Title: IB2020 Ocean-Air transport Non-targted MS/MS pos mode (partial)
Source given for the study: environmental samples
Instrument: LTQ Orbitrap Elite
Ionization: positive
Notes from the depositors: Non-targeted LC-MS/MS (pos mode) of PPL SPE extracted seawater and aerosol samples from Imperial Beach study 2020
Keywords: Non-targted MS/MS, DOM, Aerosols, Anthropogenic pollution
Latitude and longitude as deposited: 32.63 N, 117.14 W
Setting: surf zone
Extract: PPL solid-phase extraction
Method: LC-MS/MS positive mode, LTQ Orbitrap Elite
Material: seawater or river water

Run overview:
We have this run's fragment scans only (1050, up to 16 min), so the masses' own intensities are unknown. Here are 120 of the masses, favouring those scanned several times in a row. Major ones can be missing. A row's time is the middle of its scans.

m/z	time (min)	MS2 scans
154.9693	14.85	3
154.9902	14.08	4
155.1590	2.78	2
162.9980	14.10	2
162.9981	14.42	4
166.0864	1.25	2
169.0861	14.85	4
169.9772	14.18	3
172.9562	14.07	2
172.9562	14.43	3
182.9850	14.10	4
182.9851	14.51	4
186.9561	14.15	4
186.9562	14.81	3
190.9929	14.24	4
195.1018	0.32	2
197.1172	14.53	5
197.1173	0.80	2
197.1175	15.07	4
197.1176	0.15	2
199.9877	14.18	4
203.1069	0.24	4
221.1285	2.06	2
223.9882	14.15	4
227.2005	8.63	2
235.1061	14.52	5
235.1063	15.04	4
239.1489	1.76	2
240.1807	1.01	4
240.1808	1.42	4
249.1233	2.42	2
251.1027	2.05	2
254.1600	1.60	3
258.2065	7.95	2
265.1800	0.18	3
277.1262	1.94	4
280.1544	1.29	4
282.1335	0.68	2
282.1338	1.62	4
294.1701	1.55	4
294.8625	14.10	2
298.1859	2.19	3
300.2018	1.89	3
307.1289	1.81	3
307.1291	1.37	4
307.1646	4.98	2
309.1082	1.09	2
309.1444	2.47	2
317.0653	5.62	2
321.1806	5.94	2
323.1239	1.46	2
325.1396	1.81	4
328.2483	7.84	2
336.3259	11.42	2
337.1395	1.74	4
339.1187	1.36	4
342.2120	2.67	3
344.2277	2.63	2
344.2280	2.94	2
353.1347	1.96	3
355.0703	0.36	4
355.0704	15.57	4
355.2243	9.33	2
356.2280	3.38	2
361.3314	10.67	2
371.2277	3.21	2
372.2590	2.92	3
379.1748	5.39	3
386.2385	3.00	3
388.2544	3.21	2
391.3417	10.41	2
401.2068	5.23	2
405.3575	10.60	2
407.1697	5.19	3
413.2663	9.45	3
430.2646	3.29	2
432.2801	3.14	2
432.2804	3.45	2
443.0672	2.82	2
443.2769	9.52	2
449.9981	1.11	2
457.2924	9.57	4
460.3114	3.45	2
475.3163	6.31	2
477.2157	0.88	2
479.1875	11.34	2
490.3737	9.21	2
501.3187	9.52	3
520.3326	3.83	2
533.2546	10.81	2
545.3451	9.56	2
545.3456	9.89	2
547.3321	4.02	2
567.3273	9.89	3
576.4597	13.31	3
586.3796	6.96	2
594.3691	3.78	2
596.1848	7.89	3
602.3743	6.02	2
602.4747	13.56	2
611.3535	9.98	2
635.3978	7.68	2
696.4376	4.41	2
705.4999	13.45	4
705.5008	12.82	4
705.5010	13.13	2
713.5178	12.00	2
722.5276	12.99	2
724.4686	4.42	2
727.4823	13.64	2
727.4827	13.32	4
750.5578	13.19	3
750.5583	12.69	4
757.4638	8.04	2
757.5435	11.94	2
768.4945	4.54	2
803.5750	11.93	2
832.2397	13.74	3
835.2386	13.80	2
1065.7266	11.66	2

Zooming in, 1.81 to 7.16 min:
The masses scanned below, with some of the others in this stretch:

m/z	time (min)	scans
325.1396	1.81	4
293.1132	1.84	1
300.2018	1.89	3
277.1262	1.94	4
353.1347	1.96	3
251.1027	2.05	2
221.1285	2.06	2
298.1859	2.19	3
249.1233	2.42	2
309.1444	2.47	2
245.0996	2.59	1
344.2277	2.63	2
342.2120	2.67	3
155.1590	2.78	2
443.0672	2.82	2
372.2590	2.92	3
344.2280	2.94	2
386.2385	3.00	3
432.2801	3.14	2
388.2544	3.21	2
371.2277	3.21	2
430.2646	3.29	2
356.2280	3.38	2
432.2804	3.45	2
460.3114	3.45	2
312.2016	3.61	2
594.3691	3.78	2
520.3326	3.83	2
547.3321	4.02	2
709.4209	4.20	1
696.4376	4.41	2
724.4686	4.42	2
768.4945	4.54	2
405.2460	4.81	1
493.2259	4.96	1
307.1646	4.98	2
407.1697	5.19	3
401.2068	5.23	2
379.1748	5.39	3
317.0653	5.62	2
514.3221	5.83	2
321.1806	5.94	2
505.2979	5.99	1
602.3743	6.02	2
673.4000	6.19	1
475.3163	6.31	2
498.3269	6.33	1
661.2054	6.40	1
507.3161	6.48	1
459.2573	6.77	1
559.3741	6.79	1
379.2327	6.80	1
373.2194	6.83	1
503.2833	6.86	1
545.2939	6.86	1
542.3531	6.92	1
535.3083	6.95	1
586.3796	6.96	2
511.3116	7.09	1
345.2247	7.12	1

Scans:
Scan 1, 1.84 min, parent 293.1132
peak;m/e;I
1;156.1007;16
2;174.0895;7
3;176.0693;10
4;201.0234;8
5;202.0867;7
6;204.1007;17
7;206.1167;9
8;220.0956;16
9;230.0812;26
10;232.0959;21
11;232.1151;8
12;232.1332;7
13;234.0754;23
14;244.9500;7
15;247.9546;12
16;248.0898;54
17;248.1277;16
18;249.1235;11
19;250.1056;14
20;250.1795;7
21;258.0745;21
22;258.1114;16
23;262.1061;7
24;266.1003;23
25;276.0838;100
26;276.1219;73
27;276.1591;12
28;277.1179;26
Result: Best ion formula, uncertain: C14H17N2O5+.

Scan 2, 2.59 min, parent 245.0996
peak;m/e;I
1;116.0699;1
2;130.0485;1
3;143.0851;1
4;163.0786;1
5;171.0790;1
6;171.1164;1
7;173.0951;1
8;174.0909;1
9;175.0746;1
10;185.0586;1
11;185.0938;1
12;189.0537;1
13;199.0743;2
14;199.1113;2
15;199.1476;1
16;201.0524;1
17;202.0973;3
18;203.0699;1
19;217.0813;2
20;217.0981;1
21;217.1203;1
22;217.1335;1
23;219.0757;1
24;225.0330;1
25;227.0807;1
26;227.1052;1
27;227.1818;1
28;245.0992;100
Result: Ion formula C9H18NaO6+; adduct and structure open. Another ion of the same compound would help confirm this.

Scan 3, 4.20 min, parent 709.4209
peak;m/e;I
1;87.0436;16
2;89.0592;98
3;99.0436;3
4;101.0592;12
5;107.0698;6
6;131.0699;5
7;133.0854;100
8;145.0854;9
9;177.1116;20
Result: Best ion formula, uncertain: C31H65O17+. Another ion of the same compound would help confirm this. Estimated probability 0.81.
Fragment ions:
- 177.1116 C8H17O4+
- 145.0854 C7H13O3+
- 133.0854 C6H13O3+
- 131.0699 C6H11O3+
- 107.0698 C4H11O3+
- 101.0592 C5H9O2+
- 89.0592 C4H9O2+
- 87.0436 C4H7O2+

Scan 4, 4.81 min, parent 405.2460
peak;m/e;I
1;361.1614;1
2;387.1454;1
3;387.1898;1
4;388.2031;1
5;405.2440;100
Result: Ion formula C18H38NaO8+; adduct and structure open. Another ion of the same compound would help confirm this.

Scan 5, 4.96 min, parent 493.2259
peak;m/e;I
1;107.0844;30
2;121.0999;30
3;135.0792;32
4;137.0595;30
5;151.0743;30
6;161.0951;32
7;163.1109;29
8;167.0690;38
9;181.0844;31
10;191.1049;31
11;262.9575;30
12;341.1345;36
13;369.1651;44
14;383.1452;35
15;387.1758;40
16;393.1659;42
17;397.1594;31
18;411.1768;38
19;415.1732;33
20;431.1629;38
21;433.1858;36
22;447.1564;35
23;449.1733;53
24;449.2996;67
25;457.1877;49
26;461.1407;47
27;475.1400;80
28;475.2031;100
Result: Best ion formula, uncertain: C20H38NaO12+. Another ion of the same compound would help confirm this.

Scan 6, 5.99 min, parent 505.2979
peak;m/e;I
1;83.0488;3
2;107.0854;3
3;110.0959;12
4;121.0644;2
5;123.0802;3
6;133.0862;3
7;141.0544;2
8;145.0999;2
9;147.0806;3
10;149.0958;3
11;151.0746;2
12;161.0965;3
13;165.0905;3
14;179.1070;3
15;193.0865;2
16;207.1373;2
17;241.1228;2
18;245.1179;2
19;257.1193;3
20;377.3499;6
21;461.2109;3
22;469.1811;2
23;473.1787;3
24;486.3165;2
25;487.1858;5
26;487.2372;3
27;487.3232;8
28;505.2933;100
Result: Fragments with one fitting formula: 165.0905 C10H13O2+, 149.0958 C10H13O+, 141.0544 C7H9O3+, 123.0802 C8H11O+, 121.0644 C8H9O+, 110.0959 C7H12N+, 107.0854 C8H11+, 83.0488 C5H7O+.

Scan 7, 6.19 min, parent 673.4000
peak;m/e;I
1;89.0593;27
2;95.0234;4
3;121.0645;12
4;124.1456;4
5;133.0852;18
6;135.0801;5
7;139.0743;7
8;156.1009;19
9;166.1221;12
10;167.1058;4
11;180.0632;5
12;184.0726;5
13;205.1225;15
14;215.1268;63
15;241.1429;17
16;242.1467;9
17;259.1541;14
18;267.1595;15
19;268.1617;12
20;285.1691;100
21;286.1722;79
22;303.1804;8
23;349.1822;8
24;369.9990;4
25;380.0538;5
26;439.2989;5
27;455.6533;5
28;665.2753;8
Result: Likely formula C31H60O15 ([M+H]+, ion C31H61O15+). This scan alone may not settle the call. Estimated probability 0.91.
Possible structures for C31H60O15 [M+H]+ (probability):
- O=C(O)CCCCCCCC(=O)OCCOCCOCCOCCOCCOCCOCCOCCOCCOCCOCCO (in silico) (16%)
- not listed (84%)
Fragment ions:
- 285.1691 C15H25O5+
- 259.1541 C13H23O5+
- 241.1429 C13H21O4+
- 215.1268 C11H19O4+
- 205.1225 C13H17O2+
- 167.1058 C10H15O2+
- 139.0743 C8H11O2+
- 135.0801 C9H11O+
- 133.0852 C6H13O3+
- 121.0645 C8H9O+
- 89.0593 C4H9O2+

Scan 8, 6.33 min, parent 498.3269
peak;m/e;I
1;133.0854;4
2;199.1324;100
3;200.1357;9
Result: Likely formula C23H44O10 ([M+NH4]+, ion C23H48NO10+). Estimated probability 0.81.
Fragment ions:
- 199.1324 C11H19O3+
- 133.0854 C6H13O3+

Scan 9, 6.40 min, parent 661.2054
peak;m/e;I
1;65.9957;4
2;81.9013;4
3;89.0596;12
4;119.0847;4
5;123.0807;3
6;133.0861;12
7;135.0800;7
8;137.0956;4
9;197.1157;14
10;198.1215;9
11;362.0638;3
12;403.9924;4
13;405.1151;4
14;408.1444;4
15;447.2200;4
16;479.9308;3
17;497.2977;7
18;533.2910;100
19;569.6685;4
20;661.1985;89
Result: Fragments with one fitting formula: 135.0800 C9H11O+, 89.0596 C4H9O2+.

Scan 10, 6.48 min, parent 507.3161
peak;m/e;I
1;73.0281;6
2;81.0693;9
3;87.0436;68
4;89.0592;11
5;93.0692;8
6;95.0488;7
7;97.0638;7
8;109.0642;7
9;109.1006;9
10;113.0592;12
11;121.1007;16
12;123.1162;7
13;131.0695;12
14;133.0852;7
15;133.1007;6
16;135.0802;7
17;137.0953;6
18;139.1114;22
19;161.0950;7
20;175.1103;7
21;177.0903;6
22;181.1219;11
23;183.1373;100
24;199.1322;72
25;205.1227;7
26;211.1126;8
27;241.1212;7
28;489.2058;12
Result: Formula candidates: C25H47O10+, score 0.82. Top candidate: [M+H]+ of C25H46O10. If C25H47O10+: peaks explained: 241.1212 C16H17O2+, 199.1322 C11H19O3+, 183.1373 C11H19O2+, 181.1219 C11H17O2+, 177.0903 C11H13O2+, 175.1103 C12H15O+, 161.0950 C11H13O+, 139.1114 C9H15O+, 137.0953 C9H13O+, 135.0802 C9H11O+, 133.1007 C10H13+, 133.0852 C6H13O3+, 131.0695 C6H11O3+, 123.1162 C9H15+, 121.1007 C9H13+, 113.0592 C6H9O2+, 109.1006 C8H13+, 109.0642 C7H9O+, 97.0638 C6H9O+, 95.0488 C6H7O+, 93.0692 C7H9+, 89.0592 C4H9O2+, 87.0436 C4H7O2+, 81.0693 C6H9+, 73.0281 C3H5O2+.

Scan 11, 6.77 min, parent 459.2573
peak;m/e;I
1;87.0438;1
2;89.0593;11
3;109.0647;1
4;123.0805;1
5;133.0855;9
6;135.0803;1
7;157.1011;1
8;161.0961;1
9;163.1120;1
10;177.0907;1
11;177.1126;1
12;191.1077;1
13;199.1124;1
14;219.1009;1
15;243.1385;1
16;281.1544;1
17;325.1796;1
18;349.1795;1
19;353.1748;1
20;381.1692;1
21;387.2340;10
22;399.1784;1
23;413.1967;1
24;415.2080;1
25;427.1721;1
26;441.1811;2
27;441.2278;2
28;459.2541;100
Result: Fragments with one fitting formula: 157.1011 C12H13+, 135.0803 C9H11O+, 133.0855 C6H13O3+, 123.0805 C8H11O+, 109.0647 C7H9O+, 89.0593 C4H9O2+, 87.0438 C4H7O2+. Commonly read as 133.0855 (polyethylene glycol unit), 89.0593 (polyethylene glycol unit), though other structures fit.

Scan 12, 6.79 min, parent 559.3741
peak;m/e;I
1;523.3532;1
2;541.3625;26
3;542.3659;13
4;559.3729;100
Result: Best ion formula, uncertain: C32H51N2O6+. Estimated probability 0.57.
Possible structures for C32H50N2O6 [M+H]+ (probability):
- CC1CC(C)CC(C)C(O)C(C#N)=CC=CCC(C2CCCC2C(=O)N2CCOCC2)OC(=O)CC(O)C(C)C1 (12%)
- CC1(C)CC(C(CC(=O)O)NC(=O)CON=C2C=C3CCC4C(CCC5(C)C4CCC5(C)O)C3(C)CC2)CCO1 (4%)
- not listed (84%)
Fragment ions:
- 559.3729 C32H51N2O6+ (precursor)
- 541.3625 C32H49N2O5+ loss of H2O

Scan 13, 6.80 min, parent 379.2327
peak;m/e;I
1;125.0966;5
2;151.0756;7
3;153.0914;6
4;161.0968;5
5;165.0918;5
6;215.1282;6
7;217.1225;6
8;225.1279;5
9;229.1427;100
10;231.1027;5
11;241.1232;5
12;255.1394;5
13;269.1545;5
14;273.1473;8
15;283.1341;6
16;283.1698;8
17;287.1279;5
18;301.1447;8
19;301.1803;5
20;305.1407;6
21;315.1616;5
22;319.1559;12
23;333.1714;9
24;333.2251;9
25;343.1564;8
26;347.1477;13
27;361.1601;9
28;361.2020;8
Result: [M+H]+ of C18H34O8; a weak lead is O=C(O)CCCCCCCCC(=O)OCCOCCOCCOCCO or something close to it. This scan alone may not settle the call. Estimated probability 0.52.
Possible structures for C18H34O8 [M+H]+ (probability):
- O=C(O)CCCCCCCCC(=O)OCCOCCOCCOCCO (26%)
- not listed (74%)
Fragment ions:
- 229.1427 C12H21O4+
- 153.0914 C9H13O2+
- 151.0756 C9H11O2+
- 125.0966 C8H13O+

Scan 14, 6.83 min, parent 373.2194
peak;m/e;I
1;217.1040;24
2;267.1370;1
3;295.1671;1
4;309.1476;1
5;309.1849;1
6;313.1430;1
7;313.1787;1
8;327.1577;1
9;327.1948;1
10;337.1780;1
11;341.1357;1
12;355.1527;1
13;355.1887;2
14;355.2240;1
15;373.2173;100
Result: Likely formula C17H34O7 ([M+Na]+, ion C17H34NaO7+). This scan alone may not settle the call. Estimated probability 0.72.
Fragment ions:
- 373.2173 C17H34NaO7+ (precursor)
- 217.1040 C8H18NaO5+

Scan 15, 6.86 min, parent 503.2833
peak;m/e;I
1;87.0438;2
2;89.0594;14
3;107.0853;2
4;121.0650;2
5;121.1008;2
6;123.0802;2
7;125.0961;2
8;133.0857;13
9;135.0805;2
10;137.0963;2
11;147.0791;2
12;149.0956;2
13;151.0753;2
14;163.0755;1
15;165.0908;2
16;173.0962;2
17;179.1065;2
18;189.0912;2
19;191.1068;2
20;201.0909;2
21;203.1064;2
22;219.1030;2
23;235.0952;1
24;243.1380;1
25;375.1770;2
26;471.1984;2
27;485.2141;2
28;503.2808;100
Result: Best ion formula, uncertain: C23H44NaO10+. Another ion of the same compound would help confirm this. Estimated probability 0.66.
Fragment ions:
- 503.2808 C23H44NaO10+ (precursor)
- 243.1380 C16H19O2+
- 235.0952 C13H15O4+
- 203.1064 C13H15O2+
- 201.0909 C13H13O2+
- 191.1068 C12H15O2+
- 189.0912 C12H13O2+
- 179.1065 C11H15O2+
- 173.0962 C12H13O+
- 165.0908 C10H13O2+
- 163.0755 C10H11O2+
- 151.0753 C9H11O2+
- 149.0956 C10H13O+
- 147.0791 C10H11O+
- 137.0963 C9H13O+
- 135.0805 C9H11O+
- 133.0857 C6H13O3+
- 125.0961 C8H13O+
- 123.0802 C8H11O+
- 121.1008 C9H13+
- 121.0650 C8H9O+
- 107.0853 C8H11+
- 89.0594 C4H9O2+
- 87.0438 C4H7O2+

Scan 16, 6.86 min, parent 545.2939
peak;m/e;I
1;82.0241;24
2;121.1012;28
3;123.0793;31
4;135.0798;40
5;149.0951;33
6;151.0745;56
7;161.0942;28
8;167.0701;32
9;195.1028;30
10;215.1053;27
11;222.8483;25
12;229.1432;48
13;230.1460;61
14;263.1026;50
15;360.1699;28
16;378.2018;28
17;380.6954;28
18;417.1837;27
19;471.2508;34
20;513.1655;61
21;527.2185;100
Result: Fragments with one fitting formula: 167.0701 C9H11O3+, 135.0798 C9H11O+, 121.1012 C9H13+.

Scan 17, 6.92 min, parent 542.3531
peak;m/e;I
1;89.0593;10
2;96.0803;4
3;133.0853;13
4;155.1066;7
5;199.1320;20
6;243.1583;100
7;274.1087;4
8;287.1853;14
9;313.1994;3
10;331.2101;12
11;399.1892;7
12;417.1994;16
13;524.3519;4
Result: Likely formula C25H48O11 ([M+NH4]+, ion C25H52NO11+). This scan alone may not settle the call. Estimated probability 0.91.
Possible structures for C25H48O11 [M+NH4]+ (probability):
- O=C(O)CCCCCCCCCC(=O)OCCOCCOCCOCCOCCOCCOCCO (in silico) (15%)
- not listed (85%)
Fragment ions:
- 287.1853 C15H27O5+
- 243.1583 C13H23O4+
- 199.1320 C11H19O3+
- 155.1066 C9H15O2+
- 133.0853 C6H13O3+
- 89.0593 C4H9O2+

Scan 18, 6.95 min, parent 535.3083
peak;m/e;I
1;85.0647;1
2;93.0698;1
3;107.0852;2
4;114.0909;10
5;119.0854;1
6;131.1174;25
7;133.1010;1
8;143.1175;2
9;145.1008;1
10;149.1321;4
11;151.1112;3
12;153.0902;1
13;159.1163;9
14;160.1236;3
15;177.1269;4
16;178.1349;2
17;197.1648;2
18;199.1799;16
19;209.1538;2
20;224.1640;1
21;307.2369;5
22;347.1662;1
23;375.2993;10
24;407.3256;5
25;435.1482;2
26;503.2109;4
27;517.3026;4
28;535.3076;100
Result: Ion formula C24H48NaO11+; adduct and structure open. Another ion of the same compound would help confirm this.

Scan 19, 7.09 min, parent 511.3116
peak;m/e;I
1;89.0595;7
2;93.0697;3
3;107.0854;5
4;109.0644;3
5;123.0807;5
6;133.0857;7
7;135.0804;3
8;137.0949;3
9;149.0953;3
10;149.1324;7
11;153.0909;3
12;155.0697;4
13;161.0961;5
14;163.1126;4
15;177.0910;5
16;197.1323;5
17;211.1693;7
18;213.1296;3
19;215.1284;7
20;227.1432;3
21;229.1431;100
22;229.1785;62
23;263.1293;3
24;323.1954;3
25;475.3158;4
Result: Likely formula C24H46O11 ([M+H]+, ion C24H47O11+). This scan alone may not settle the call. Estimated probability 0.84.
Fragment ions:
- 229.1785 C13H25O3+
- 229.1431 C12H21O4+
- 211.1693 C13H23O2+
- 197.1323 C15H17+
- 177.0910 C11H13O2+
- 161.0961 C11H13O+
- 155.0697 C8H11O3+
- 149.1324 C11H17+
- 133.0857 C6H13O3+
- 123.0807 C8H11O+
- 107.0854 C8H11+
- 89.0595 C4H9O2+

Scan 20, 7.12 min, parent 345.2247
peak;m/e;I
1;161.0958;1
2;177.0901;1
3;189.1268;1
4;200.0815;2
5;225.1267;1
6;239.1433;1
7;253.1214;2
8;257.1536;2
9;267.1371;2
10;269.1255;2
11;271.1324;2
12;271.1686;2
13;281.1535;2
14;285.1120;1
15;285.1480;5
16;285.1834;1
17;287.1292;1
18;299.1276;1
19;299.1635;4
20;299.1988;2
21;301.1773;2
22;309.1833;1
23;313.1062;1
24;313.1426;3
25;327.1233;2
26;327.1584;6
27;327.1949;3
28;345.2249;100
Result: Probably not a sample metabolite as such: calcium adduct ion, CaC16H37N2OS+. Estimated probability 0.64.

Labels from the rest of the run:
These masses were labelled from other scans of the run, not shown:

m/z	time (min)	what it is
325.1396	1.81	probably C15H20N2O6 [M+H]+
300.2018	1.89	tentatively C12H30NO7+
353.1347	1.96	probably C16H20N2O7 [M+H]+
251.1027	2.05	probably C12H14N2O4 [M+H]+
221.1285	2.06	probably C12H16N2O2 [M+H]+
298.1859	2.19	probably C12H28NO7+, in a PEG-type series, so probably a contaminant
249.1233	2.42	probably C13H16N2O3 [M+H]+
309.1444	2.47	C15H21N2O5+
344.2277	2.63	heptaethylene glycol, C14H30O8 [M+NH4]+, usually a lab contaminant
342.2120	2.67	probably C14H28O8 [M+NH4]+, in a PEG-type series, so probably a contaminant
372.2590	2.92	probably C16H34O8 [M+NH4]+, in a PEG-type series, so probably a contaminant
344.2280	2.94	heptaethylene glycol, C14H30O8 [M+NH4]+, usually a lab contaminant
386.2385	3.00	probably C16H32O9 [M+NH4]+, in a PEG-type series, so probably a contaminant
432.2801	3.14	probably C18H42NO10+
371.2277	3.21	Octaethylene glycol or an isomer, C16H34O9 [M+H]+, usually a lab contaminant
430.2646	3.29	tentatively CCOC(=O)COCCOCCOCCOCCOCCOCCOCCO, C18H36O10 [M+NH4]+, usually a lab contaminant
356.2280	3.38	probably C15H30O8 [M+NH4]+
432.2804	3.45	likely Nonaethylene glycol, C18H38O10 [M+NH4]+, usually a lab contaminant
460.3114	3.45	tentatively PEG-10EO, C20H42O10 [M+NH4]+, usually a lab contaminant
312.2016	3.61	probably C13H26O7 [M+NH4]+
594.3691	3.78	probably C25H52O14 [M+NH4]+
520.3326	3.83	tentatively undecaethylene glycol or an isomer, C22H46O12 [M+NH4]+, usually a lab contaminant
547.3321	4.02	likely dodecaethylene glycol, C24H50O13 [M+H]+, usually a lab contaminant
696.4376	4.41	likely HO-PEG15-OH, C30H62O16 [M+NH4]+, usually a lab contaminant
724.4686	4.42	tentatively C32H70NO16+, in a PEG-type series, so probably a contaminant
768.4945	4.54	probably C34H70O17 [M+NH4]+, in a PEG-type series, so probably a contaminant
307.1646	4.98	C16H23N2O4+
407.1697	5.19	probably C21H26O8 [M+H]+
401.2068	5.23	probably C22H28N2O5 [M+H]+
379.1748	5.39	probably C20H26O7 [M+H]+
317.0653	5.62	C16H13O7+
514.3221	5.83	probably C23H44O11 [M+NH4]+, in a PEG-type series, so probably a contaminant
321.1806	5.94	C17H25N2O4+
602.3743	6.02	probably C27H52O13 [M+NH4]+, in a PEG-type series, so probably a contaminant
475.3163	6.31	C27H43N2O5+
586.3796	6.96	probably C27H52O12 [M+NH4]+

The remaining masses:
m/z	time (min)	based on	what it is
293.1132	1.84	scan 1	tentatively C14H17N2O5+
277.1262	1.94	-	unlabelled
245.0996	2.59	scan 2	probably C9H18NaO6+
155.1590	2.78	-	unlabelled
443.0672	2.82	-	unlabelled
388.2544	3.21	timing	probably [M+NH4]+ of the molecule that gives 371.2277 (Octaethylene glycol or an isomer), usually a lab contaminant
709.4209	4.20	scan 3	tentatively C31H65O17+
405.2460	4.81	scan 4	probably C18H38NaO8+
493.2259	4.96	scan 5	tentatively C20H38NaO12+
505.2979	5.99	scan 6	unlabelled
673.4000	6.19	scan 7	probably C31H60O15 [M+H]+
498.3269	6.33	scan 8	probably C23H44O10 [M+NH4]+
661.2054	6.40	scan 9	unlabelled
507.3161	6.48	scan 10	unlabelled
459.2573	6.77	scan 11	unlabelled
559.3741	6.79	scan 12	tentatively C32H51N2O6+
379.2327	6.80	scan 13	tentatively O=C(O)CCCCCCCCC(=O)OCCOCCOCCOCCO or an isomer, C18H34O8 [M+H]+, usually a lab contaminant
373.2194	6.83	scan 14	probably C17H34O7 [M+Na]+
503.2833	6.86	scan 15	tentatively C23H44NaO10+
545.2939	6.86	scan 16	unlabelled
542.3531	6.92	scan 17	probably C25H48O11 [M+NH4]+
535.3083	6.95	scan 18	probably C24H48NaO11+
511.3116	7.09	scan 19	probably C24H46O11 [M+H]+
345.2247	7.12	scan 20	probably a calcium adduct ion

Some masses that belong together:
- At 3.21 min, 2 masses probably come from one molecule, Octaethylene glycol or an isomer (C16H34O9), usually a lab contaminant: 371.2277 [M+H]+ and 388.2544 [M+NH4]+.